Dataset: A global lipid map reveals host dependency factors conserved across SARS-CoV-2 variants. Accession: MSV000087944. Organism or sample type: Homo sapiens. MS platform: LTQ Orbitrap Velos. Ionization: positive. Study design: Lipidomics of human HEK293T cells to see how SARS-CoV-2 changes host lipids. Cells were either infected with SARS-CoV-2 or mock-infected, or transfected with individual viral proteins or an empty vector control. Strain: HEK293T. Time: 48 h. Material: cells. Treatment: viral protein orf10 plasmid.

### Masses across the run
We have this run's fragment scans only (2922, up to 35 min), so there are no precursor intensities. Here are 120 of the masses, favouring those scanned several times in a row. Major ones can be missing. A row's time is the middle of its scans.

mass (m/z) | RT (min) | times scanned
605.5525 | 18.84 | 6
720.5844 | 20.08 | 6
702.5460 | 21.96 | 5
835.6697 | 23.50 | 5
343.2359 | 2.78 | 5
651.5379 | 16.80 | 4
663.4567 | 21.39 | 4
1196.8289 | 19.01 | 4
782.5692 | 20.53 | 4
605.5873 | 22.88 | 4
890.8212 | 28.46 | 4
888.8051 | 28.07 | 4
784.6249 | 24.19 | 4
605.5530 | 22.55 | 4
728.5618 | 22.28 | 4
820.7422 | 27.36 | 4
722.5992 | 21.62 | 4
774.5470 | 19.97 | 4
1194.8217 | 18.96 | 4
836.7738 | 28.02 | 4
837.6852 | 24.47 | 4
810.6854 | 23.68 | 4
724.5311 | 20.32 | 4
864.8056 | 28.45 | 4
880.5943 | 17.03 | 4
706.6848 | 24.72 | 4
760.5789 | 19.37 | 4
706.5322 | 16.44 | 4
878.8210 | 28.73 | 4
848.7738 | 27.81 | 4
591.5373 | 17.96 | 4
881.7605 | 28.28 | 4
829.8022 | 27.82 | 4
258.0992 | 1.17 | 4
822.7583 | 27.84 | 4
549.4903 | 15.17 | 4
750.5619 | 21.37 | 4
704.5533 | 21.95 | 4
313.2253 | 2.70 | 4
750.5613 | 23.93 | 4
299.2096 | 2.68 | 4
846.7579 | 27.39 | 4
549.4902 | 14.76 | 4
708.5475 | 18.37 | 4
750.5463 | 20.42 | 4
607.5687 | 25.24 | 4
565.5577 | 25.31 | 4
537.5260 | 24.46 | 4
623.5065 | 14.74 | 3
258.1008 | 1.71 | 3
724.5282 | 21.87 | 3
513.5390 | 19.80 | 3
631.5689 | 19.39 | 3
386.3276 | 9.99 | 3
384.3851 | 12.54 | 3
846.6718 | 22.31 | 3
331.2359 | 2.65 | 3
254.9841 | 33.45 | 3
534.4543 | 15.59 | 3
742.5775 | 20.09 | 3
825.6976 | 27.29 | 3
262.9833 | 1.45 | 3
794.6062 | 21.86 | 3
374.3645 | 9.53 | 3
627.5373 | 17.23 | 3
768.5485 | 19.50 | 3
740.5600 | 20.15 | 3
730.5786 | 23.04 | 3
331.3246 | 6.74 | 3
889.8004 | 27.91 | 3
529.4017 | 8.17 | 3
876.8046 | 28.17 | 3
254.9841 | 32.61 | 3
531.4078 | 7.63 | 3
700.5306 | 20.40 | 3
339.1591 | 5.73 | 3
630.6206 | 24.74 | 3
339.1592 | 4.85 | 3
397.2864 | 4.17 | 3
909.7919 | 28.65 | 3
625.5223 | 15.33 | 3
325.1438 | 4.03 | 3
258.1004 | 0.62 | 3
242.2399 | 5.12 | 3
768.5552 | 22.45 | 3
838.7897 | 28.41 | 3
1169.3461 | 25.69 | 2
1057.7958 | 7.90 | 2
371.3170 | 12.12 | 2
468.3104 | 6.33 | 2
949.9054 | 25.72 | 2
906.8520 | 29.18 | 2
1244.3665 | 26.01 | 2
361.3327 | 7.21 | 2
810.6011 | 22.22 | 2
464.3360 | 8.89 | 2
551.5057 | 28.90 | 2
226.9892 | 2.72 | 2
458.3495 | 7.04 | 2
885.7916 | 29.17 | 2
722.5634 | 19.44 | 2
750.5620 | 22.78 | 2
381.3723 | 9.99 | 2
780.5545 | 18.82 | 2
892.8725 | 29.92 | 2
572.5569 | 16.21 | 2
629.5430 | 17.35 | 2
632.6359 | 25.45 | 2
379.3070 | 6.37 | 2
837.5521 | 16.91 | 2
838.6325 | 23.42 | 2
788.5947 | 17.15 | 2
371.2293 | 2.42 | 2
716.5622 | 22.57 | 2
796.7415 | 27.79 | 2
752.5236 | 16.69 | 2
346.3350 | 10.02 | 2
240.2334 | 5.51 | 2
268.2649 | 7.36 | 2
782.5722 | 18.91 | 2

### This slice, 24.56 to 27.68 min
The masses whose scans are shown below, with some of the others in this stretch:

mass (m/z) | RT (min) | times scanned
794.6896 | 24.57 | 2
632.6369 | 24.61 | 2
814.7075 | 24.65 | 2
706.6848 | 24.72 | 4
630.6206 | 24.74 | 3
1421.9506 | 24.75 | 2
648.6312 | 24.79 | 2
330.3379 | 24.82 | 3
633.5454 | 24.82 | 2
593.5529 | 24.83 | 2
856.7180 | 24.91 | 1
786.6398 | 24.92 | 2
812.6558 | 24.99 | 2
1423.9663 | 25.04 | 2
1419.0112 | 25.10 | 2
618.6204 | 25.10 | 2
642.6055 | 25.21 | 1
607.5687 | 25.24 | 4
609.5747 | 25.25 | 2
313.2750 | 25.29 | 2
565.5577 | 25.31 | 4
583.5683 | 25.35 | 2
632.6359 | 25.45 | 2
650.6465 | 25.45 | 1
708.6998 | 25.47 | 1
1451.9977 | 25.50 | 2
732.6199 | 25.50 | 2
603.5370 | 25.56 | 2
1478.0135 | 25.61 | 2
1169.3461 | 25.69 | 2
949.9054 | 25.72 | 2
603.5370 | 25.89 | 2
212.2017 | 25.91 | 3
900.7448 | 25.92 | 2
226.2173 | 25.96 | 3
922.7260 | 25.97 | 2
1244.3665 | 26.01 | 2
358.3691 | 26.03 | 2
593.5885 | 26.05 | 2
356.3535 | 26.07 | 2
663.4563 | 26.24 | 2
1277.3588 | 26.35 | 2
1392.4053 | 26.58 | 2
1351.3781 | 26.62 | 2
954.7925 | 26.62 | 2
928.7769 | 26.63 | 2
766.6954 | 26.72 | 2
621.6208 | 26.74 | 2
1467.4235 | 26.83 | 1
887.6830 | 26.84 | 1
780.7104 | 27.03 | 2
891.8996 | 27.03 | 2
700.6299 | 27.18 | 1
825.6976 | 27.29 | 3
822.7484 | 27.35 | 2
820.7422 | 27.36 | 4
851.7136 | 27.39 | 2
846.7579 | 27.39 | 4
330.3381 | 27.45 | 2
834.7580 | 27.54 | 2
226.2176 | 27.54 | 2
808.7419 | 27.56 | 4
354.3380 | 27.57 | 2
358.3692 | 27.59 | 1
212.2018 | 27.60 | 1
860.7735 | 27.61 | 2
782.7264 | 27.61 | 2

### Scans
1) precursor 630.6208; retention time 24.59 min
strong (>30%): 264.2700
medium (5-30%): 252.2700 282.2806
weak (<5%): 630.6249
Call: C42H80NO2+; most likely C42H81NO3 as [M+H-H2O]+. No structure assigned. Estimated probability 1.00. Class: Sphingolipids.
Annotated peaks:
252.2700 = C17H34N+
264.2700 = C18H34N+
282.2806 = C18H36NO+
630.6249 = precursor

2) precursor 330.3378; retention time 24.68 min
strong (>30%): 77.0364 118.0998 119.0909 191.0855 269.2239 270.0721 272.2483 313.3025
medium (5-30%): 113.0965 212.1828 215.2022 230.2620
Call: Tentative composition C20H44NO2+. Much of the strong signal is not assigned to this ion.

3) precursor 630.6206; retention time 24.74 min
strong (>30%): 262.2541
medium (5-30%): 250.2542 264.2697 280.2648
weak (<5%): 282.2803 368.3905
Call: The ion is C42H80NO2+. Estimated probability 1.00. Class: Fatty Acyls.
Annotated peaks:
250.2542 = C17H32N+
262.2541 = C18H32N+
264.2697 = C18H34N+
280.2648 = C18H34NO+

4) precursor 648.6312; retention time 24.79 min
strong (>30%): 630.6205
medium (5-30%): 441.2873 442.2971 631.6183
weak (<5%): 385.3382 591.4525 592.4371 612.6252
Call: C42H82NO3+; most likely C42H81NO3 as [M+H]+. No structure assigned. Estimated probability 0.92. Class: Sphingolipids.
Annotated peaks:
630.6205 = C42H80NO2+ loss of H2O

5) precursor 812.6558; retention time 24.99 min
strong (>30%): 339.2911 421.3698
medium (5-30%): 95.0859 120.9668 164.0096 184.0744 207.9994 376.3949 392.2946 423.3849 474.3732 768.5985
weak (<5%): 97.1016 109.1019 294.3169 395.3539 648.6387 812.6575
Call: C47H91NO7P+; most likely C47H90NO7P as [M+H]+. No structure assigned. Estimated probability 0.96.
Annotated peaks:
95.0859 = C7H11+
97.1016 = C7H13+
109.1019 = C8H13+
184.0744 = C5H15NO4P+
294.3169 = C20H40N+
339.2911 = C21H39O3+
376.3949 = C26H50N+
392.2946 = C20H43NO4P+
421.3698 = C27H49O3+
423.3849 = C27H51O3+
474.3732 = C26H53NO4P+
812.6575 = precursor

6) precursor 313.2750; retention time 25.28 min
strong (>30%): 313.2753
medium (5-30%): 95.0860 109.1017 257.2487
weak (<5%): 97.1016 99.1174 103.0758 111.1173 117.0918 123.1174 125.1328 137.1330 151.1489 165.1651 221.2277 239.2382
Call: The ion is C19H37O3+. Estimated probability 1.00. Class: Glycerolipids.
Annotated peaks:
95.0860 = C7H11+
97.1016 = C7H13+
99.1174 = C7H15+
103.0758 = C5H11O2+
109.1017 = C8H13+
111.1173 = C8H15+
117.0918 = C6H13O2+ loss of C13H24O
123.1174 = C9H15+ loss of C10H22O3
125.1328 = C9H17+ loss of C10H20O3
137.1330 = C10H17+ loss of C9H20O3
151.1489 = C11H19+ loss of C8H18O3
165.1651 = C12H21+ loss of C7H16O3
221.2277 = C16H29+ loss of C3H8O3
239.2382 = C16H31O+ loss of C3H6O2
257.2487 = C16H33O2+ loss of C3H4O
313.2753 = precursor

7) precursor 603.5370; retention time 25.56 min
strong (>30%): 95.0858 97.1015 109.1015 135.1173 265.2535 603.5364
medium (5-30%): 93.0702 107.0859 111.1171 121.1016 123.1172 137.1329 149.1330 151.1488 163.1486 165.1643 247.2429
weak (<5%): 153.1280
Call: The ion is C39H71O4+. Estimated probability 1.00. Class: Glycerolipids.
Annotated peaks:
93.0702 = C7H9+
95.0858 = C7H11+
97.1015 = C7H13+
107.0859 = C8H11+
109.1015 = C8H13+
111.1171 = C8H15+
121.1016 = C9H13+
123.1172 = C9H15+
135.1173 = C10H15+
137.1329 = C10H17+
149.1330 = C11H17+
151.1488 = C11H19+
153.1280 = C10H17O+
163.1486 = C12H19+
165.1643 = C12H21+
247.2429 = C18H31+
265.2535 = C18H33O+
603.5364 = precursor

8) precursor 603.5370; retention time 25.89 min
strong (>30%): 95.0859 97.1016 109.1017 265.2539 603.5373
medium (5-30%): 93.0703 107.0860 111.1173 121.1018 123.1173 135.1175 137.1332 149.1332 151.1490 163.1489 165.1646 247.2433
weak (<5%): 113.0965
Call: C39H71O4+; most likely C39H72O5 as [M+H-H2O]+. No structure assigned. Estimated probability 0.96. Class: Glycerolipids.
Annotated peaks:
93.0703 = C7H9+
95.0859 = C7H11+
97.1016 = C7H13+
107.0860 = C8H11+
109.1017 = C8H13+
111.1173 = C8H15+
113.0965 = C7H13O+
121.1018 = C9H13+
123.1173 = C9H15+
135.1175 = C10H15+
137.1332 = C10H17+
149.1332 = C11H17+
151.1490 = C11H19+
163.1489 = C12H19+
165.1646 = C12H21+
247.2433 = C18H31+
265.2539 = C18H33O+
603.5373 = precursor

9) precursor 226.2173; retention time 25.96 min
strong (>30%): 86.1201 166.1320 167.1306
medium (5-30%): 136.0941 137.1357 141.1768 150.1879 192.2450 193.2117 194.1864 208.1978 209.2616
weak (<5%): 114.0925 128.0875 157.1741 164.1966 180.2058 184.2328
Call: Tentative composition C14H28NO+. A better scan would help confirm this. Much of the strong signal is not assigned to this ion.

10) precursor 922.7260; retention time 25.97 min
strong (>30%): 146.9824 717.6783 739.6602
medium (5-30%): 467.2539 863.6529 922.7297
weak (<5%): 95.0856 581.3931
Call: Likely the lipid PC 44:1 (C52H102NO8P, [M+Na]+). Another ion of the same compound would help confirm this. Estimated probability 0.77.
Annotated peaks:
146.9824 = C2H5NaO4P+
739.6602 = C47H88NaO4+ loss of C5H14NO4P
863.6529 = C49H93NaO8P+ loss of C3H9N
922.7297 = precursor

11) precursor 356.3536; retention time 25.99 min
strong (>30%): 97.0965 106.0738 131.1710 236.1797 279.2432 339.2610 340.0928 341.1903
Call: Tentative composition C22H46NO2+.

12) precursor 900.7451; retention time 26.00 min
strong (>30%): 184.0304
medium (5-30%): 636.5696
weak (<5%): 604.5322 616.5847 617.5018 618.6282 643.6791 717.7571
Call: Elutes with scan 10, and the two masses fit one molecule, C52H102NO8P, as [M+Na]+ there and [M+H]+ here. So this ion is probably C52H103NO8P+.

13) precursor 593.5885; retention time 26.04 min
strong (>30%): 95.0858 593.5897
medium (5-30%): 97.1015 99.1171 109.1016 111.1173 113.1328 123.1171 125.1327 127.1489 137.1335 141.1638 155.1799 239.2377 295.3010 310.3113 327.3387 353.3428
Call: Candidate ion formulas, none certain: C39H77O3+, score 0.75. The first would be C39H76O3 as [M+H]+. Under C39H77O3+: fragment formulas: 353.3428 C23H45O2+, 295.3010 C20H39O+, 239.2377 C16H31O+, 155.1799 C11H23+, 141.1638 C10H21+, 137.1335 C10H17+, 127.1489 C9H19+, 125.1327 C9H17+, 123.1171 C9H15+, 113.1328 C8H17+, 111.1173 C8H15+, 109.1016 C8H13+, 99.1171 C7H15+, 97.1015 C7H13+, 95.0858 C7H11+.

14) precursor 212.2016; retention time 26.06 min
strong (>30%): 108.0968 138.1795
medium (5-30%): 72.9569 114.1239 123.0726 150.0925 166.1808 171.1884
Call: Tentative composition C13H26NO+. Much of the strong signal is not assigned to this ion.

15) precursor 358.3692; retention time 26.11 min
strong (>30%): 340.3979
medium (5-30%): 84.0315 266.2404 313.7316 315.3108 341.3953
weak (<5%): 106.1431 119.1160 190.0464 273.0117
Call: Tentative composition C22H48NO2+.

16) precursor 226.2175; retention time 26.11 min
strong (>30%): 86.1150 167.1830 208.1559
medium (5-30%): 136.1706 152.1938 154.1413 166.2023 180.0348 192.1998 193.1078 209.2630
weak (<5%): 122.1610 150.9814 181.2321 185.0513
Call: Tentative composition C14H28NO+. A better scan would help confirm this. Much of the strong signal is not assigned to this ion.

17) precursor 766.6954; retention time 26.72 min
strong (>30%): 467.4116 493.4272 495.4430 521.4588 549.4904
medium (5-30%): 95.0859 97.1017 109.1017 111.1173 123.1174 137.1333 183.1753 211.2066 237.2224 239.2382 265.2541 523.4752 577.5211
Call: triacylglycerol; TG 44:1; C47H88O6; [M+NH4]+.
Annotated peaks:
95.0859 = C7H11+
97.1017 = C7H13+
109.1017 = C8H13+
111.1173 = C8H15+
123.1174 = C9H15+
137.1333 = C10H17+
183.1753 = C12H23O+
211.2066 = C14H27O+
237.2224 = C16H29O+
239.2382 = C16H31O+
265.2541 = C18H33O+
467.4116 = C29H55O4+
493.4272 = C31H57O4+
495.4430 = C31H59O4+
521.4588 = C33H61O4+
523.4752 = C33H63O4+
549.4904 = C35H65O4+
577.5211 = C37H69O4+ loss of C10H23NO2

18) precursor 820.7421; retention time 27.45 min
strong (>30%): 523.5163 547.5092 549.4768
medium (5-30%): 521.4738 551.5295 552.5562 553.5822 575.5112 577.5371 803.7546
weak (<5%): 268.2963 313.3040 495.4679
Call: The ion is C51H98NO6+.

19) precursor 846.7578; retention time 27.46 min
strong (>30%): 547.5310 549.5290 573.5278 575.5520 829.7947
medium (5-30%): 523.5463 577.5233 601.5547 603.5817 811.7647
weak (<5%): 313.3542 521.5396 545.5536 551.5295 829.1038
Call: Tentative composition C53H100NO6+.

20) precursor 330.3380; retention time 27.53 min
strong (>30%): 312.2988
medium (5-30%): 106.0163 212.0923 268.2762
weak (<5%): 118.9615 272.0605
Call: The ion is C20H44NO2+. Much of the strong signal is not assigned to this ion.

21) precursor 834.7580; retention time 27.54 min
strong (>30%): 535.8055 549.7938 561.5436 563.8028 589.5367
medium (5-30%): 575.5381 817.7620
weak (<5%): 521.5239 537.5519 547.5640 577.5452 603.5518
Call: Tentative composition C52H100NO6+. Much of the strong signal is not assigned to this ion.

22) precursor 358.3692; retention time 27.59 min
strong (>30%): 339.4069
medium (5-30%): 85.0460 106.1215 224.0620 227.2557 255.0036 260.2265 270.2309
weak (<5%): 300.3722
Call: Tentative composition C22H48NO2+.

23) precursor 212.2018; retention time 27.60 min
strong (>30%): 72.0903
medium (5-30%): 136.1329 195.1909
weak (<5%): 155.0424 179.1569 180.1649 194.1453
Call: Tentative composition C13H26NO+. Much of the strong signal is not assigned to this ion.

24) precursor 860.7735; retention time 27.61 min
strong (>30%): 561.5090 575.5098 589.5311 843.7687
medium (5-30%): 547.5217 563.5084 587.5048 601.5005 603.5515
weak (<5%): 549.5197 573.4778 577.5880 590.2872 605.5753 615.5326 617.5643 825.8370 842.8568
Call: The ion is C54H102NO6+.

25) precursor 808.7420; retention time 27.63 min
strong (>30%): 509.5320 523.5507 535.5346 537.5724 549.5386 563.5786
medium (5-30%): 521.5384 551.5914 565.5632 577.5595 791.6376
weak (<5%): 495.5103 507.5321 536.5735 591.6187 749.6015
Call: Tentative composition C50H98NO6+.

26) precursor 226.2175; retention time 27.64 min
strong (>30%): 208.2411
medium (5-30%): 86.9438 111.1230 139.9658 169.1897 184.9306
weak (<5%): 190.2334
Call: Tentative composition C14H28NO+. A better scan would help confirm this. Much of the strong signal is not assigned to this ion.

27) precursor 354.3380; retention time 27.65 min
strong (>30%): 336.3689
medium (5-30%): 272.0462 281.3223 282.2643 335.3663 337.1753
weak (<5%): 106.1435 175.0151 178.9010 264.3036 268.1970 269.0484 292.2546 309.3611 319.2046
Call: Tentative composition C22H44NO2+. Much of the strong signal is not assigned to this ion.

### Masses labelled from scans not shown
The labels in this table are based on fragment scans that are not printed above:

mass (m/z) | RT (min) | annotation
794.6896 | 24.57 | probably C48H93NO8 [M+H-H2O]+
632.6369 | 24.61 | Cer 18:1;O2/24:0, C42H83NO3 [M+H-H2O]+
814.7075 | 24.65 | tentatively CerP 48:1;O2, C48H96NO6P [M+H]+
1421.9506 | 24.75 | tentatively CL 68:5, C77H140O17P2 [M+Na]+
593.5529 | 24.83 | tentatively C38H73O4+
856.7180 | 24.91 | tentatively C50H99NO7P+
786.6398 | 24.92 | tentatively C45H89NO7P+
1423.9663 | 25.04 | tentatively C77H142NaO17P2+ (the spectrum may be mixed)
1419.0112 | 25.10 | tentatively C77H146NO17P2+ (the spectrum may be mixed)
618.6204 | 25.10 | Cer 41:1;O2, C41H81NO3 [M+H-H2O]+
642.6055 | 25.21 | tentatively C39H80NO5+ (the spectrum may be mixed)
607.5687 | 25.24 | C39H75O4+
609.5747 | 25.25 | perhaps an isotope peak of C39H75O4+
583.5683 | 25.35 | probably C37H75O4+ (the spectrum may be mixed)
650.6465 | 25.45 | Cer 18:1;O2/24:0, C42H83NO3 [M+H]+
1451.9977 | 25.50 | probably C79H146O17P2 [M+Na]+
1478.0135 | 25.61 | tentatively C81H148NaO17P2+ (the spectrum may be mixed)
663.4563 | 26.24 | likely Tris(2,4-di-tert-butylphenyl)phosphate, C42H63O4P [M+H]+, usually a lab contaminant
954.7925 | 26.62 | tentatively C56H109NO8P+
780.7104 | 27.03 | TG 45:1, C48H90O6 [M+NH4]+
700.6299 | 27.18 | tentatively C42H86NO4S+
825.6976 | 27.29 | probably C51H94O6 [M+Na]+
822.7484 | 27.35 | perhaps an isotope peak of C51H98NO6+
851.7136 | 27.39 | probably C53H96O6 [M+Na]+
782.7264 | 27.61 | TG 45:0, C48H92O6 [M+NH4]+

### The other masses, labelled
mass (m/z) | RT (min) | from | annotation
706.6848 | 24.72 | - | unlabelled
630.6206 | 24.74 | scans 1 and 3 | probably C42H81NO3 [M+H-H2O]+
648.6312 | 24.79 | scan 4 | probably C42H81NO3 [M+H]+
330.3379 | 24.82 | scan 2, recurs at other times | tentatively C20H44NO2+ (the spectrum may be mixed) (perhaps background, or a peak's tail)
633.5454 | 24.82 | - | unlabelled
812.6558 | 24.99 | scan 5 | probably C47H90NO7P [M+H]+
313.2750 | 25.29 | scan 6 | C19H37O3+
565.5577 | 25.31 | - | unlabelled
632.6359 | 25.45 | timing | probably [M+H-H2O]+ of the molecule that gives 650.6465 (Cer 18:1;O2/24:0)
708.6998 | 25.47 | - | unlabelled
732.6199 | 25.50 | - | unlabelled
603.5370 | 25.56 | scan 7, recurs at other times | C39H71O4+ (perhaps background, or a peak's tail)
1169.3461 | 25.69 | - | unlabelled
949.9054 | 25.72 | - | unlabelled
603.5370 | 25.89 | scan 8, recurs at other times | probably C39H72O5 [M+H-H2O]+ (perhaps background, or a peak's tail)
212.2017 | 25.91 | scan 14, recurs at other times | tentatively C13H26NO+ (the spectrum may be mixed) (perhaps background, or a peak's tail)
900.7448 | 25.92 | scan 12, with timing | probably [M+H]+ of the molecule that gives 922.7260 (likely PC 44:1)
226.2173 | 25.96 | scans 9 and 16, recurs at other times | tentatively C14H28NO+ (the spectrum may be mixed) (perhaps background, or a peak's tail)
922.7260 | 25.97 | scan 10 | likely PC 44:1, C52H102NO8P [M+Na]+
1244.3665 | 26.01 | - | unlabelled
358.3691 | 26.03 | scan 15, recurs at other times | tentatively C22H48NO2+ (perhaps background, or a peak's tail)
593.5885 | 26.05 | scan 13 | unlabelled
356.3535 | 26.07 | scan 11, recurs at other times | tentatively C22H46NO2+ (perhaps background, or a peak's tail)
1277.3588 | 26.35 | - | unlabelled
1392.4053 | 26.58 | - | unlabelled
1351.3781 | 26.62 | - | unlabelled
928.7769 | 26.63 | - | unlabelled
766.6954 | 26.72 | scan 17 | TG 44:1, C47H88O6 [M+NH4]+
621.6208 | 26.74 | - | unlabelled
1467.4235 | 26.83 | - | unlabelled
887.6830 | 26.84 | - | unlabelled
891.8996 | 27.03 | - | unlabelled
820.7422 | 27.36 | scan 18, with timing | probably [M+NH4]+ of the molecule that gives 825.6976 (C51H94O6)
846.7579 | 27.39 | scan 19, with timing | probably [M+NH4]+ of the molecule that gives 851.7136 (C53H96O6)
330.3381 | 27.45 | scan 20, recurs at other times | probably C20H44NO2+ (the spectrum may be mixed) (perhaps background, or a peak's tail)
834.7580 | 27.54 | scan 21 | tentatively C52H100NO6+ (the spectrum may be mixed)
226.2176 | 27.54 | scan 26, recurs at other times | tentatively C14H28NO+ (the spectrum may be mixed) (perhaps background, or a peak's tail)
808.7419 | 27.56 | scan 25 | tentatively C50H98NO6+
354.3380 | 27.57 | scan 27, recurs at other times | tentatively C22H44NO2+ (the spectrum may be mixed) (perhaps background, or a peak's tail)
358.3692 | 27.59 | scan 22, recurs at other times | tentatively C22H48NO2+ (perhaps background, or a peak's tail)
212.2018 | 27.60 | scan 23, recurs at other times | tentatively C13H26NO+ (the spectrum may be mixed) (perhaps background, or a peak's tail)
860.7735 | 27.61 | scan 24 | probably C54H102NO6+

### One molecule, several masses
- At 25.45 min, 2 masses probably come from one molecule, Cer 18:1;O2/24:0 (C42H83NO3): 650.6465 [M+H]+ and 632.6359 [M+H-H2O]+.
- At 25.97 min, 2 masses probably come from one molecule, likely PC 44:1 (C52H102NO8P): 922.7260 [M+Na]+ and 900.7448 [M+H]+.
- At 27.29 min, 2 masses probably come from one molecule, C51H94O6: 825.6976 [M+Na]+ and 820.7422 [M+NH4]+.
- At 27.39 min, 2 masses probably come from one molecule, C53H96O6: 851.7136 [M+Na]+ and 846.7579 [M+NH4]+.